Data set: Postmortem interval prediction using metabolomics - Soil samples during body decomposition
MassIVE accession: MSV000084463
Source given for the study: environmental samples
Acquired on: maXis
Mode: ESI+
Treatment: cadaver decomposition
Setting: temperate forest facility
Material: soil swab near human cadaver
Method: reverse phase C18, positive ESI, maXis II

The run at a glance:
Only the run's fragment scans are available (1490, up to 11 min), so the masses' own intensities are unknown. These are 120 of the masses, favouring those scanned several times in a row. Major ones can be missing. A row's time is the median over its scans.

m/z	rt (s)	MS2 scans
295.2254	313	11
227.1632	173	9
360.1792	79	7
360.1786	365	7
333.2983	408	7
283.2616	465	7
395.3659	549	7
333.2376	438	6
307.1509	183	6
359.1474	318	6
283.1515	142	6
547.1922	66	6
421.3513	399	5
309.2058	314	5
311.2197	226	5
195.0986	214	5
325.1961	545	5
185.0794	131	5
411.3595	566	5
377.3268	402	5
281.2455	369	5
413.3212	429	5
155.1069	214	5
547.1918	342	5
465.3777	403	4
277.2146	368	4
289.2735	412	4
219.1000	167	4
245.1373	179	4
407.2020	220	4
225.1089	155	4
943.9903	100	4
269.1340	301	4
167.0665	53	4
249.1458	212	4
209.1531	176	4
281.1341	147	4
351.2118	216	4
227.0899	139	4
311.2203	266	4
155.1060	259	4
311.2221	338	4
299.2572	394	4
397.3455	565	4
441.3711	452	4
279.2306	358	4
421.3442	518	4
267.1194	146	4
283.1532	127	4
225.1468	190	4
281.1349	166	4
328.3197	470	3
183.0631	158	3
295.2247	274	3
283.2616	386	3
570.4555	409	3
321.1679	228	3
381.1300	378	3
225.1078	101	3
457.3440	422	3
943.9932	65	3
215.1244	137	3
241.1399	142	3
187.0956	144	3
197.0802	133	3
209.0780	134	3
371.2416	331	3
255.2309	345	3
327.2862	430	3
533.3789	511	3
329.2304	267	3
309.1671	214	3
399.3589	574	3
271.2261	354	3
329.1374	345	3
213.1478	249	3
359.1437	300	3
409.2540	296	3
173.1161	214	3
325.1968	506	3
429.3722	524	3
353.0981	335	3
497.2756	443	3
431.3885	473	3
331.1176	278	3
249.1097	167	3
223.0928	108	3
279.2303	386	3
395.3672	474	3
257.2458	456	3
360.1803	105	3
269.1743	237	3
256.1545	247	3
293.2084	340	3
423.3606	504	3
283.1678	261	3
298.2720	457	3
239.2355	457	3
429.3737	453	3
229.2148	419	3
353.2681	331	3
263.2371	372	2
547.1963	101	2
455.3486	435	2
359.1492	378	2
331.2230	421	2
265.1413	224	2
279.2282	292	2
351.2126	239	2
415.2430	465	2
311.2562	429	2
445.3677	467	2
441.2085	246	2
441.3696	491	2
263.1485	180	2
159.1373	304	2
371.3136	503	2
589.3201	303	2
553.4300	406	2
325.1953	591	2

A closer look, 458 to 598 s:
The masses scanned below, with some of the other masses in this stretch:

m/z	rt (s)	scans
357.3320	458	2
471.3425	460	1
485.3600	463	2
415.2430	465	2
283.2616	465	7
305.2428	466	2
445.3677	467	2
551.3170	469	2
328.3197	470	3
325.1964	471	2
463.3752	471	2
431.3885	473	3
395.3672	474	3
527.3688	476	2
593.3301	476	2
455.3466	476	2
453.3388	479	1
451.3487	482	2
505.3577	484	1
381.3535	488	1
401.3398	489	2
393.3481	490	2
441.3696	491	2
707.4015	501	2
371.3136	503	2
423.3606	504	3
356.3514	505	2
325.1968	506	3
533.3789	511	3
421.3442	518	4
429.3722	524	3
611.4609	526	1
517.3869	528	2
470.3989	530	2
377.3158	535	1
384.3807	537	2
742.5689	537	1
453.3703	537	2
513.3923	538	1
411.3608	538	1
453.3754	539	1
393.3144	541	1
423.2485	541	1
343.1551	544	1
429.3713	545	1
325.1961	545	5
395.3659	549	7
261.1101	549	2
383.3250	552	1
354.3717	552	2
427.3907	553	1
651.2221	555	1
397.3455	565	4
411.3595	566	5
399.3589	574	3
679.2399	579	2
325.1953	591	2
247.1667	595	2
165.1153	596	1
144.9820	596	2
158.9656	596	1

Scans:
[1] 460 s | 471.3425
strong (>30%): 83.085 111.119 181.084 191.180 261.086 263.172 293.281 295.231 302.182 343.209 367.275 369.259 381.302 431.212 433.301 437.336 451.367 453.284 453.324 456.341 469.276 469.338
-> Tentative composition C30H47O4+. This scan alone may not settle the call.

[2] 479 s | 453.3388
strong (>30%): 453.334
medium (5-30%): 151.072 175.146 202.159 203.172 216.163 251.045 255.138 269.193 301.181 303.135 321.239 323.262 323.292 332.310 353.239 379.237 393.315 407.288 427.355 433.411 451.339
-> Tentative composition C30H45O3+. Possibly formed in the source.

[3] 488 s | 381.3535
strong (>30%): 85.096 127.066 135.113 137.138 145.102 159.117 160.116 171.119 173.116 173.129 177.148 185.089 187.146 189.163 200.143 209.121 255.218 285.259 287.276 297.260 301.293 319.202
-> Tentative composition C28H45+. This scan alone may not settle the call.

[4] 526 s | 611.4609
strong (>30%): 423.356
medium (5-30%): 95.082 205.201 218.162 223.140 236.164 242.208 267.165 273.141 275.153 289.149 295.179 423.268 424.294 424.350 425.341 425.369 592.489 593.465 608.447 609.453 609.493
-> Tentative formulas, best first: C34H63N2O7+, score 0.18.

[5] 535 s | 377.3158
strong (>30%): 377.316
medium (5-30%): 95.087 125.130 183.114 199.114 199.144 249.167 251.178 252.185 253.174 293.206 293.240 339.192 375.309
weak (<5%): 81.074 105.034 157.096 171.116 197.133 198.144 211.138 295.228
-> Tentative composition C28H41+. This scan alone may not settle the call.

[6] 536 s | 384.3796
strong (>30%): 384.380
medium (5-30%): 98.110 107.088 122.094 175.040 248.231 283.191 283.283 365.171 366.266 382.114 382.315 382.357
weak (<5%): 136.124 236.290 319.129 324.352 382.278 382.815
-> Tentative composition C24H50NO2+. This scan alone may not settle the call.

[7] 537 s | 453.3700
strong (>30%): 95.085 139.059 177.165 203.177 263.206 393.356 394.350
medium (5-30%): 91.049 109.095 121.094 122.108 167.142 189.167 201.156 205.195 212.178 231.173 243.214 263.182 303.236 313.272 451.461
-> Tentative composition C31H49O2+. Much of the strong signal is not assigned to this ion.

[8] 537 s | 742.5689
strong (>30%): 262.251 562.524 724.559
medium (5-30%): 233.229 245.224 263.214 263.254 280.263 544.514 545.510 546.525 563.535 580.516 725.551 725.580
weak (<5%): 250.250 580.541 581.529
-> Neutral losses: NH3 to 725.551, H2O to 724.559.

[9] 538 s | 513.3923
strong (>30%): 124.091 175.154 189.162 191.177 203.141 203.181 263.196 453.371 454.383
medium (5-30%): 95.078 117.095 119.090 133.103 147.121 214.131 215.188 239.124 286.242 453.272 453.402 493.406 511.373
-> Tentative composition C33H53O4+. Much of the strong signal is not assigned to this ion.

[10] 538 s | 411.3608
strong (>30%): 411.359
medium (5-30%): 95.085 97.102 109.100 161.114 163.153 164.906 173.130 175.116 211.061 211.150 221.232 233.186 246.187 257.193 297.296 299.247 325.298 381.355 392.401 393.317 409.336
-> Tentative composition C29H47O+. This ion alone may not settle the call.

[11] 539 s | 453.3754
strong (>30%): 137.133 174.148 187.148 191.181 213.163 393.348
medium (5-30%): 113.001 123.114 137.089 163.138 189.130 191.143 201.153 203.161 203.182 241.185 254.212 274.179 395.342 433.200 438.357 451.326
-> Tentative composition C31H49O2+. This scan alone may not settle the call.

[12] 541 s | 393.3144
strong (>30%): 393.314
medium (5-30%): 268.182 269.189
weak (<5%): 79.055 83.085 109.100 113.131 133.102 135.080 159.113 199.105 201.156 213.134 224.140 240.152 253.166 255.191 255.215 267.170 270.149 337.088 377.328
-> Ion C28H41O+, likely [M+H]+ of C28H40O; structure open. This scan alone may not settle the call.
Chance of each structure for C28H40O [M+H]+: Ergosta-4,6,8(14),22-tetraen-3-one, CC(C)C(C)C=CC(C)C1CCC2=C3C=CC4=CC(=O)CCC4(C)C3CCC21C (0.33) | CC(C)C(C)C=CC(C)C1CCC2=C3CCC4=CC(=O)C=CC4(C)C3CCC21C (0.03) | other (0.64)
Peak formulas, by exact mass: 393.314 precursor | 269.189 C19H25O+ (loss of C9H16) | 135.080 C9H11O+ | 133.102 C10H13+ | 113.131 C8H17+ | 109.100 C8H13+ | 83.085 C6H11+ | 79.055 C6H7+

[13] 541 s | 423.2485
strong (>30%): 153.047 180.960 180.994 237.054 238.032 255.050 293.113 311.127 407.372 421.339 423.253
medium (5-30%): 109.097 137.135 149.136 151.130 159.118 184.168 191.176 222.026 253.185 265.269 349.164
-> Ion C20H40O7P+, likely [M+H]+ of C20H39O7P; structure open. Much of the strong signal is not assigned to this ion.

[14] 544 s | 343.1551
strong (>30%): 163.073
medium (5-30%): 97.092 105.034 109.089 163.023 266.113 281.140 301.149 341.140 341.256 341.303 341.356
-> Likely Di(propylene glycol) dibenzoate, CC(COCC(C)OC(=O)c1ccccc1)OC(=O)c1ccccc1 (C20H22O5, [M+H]+). This scan alone may not settle the call.
Chance of each structure for C20H22O5 [M+H]+: Di(propylene glycol) dibenzoate, CC(COCC(C)OC(=O)c1ccccc1)OC(=O)c1ccccc1 (0.75) | 2-(2-benzoyloxypropoxy)propyl benzoate, CC(COC(=O)c1ccccc1)OCC(C)OC(=O)c1ccccc1 (0.04) | other (0.21)
Peak formulas, by exact mass: 163.073 C10H11O2+ from *CC(C)OC(=O)c1ccccc1 | 105.034 C7H5O+ benzoyl

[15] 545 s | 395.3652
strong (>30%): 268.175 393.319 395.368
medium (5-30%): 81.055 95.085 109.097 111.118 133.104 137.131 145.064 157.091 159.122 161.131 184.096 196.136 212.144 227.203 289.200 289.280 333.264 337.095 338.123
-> Tentative composition C29H47+. This scan alone may not settle the call.

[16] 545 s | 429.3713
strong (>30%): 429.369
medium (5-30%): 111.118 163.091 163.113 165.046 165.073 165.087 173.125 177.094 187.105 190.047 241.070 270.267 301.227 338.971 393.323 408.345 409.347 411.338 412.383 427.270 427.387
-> Tentative composition C29H49O2+. This scan alone may not settle the call. Much of the strong signal is not assigned to this ion.

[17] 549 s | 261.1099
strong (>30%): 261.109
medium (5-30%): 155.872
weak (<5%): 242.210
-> Tentative composition C15H17O4+. This scan alone may not settle the call.

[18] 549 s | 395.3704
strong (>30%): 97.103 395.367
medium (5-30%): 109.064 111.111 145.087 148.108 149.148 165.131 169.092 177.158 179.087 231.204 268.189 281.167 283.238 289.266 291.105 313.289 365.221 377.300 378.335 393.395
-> Tentative composition C29H47+. This scan alone may not settle the call. Much of the strong signal is not assigned to this ion.

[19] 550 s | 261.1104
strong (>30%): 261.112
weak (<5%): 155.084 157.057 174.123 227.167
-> Tentative composition C15H17O4+. This scan alone may not settle the call.

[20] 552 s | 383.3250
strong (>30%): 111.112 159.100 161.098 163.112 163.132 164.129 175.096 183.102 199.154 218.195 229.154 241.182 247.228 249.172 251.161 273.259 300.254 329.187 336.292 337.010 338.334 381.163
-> Tentative formulas, best first: C22H43N2O3+, score 0.46. By mass alone: 163.132 C8H19O3+.

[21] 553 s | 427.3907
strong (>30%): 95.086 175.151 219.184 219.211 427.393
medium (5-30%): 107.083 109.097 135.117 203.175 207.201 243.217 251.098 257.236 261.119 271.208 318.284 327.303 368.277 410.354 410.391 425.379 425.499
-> Tentative composition C30H51O+.

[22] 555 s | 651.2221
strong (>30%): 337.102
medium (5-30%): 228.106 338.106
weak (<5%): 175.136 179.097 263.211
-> Tentative composition C36H36NaO10+. This scan alone may not settle the call.

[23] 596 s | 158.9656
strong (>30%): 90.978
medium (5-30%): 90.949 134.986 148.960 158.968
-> Likely salt cluster ion. This scan alone may not settle the call.

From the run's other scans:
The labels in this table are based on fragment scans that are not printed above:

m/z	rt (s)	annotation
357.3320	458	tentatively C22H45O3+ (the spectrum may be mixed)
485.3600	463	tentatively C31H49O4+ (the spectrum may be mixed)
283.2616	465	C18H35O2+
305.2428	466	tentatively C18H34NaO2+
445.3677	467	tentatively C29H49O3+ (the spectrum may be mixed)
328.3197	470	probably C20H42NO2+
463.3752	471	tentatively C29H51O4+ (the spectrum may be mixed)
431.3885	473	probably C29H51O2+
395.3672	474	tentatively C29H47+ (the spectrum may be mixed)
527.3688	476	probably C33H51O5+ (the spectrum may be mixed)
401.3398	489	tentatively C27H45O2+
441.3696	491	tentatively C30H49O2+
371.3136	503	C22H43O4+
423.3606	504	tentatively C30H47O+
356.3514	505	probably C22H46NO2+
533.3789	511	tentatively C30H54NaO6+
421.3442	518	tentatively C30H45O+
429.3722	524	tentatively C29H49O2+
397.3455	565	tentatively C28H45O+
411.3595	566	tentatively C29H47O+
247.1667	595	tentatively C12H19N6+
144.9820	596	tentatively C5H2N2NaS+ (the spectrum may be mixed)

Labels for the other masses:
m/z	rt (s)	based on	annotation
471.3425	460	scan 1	tentatively C30H47O4+
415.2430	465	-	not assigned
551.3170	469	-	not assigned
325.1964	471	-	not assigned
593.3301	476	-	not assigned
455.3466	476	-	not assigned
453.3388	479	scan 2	tentatively C30H45O3+
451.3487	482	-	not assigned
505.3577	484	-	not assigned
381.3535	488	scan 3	tentatively C28H45+
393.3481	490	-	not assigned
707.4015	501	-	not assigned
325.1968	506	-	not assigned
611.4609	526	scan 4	not assigned
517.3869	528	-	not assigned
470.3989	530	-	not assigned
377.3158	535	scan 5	tentatively C28H41+
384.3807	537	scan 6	tentatively C24H50NO2+
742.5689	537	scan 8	not assigned
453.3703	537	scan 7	tentatively C31H49O2+ (the spectrum may be mixed)
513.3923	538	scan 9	tentatively C33H53O4+ (the spectrum may be mixed)
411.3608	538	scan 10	tentatively C29H47O+
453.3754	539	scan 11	tentatively C31H49O2+
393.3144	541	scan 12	probably C28H40O [M+H]+
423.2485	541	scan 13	probably C20H39O7P [M+H]+ (the spectrum may be mixed)
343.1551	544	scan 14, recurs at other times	likely Di(propylene glycol) dibenzoate, C20H22O5 [M+H]+, usually a lab contaminant (perhaps background, or a peak's tail)
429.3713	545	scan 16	tentatively C29H49O2+ (the spectrum may be mixed)
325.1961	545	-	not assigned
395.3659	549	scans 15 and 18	tentatively C29H47+
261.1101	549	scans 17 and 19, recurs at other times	tentatively C15H17O4+ (perhaps background, or a peak's tail)
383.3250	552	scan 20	not assigned
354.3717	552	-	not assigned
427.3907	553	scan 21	tentatively C30H51O+
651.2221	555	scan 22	tentatively C36H36NaO10+
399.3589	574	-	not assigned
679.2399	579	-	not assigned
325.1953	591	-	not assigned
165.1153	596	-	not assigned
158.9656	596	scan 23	probably a salt cluster ion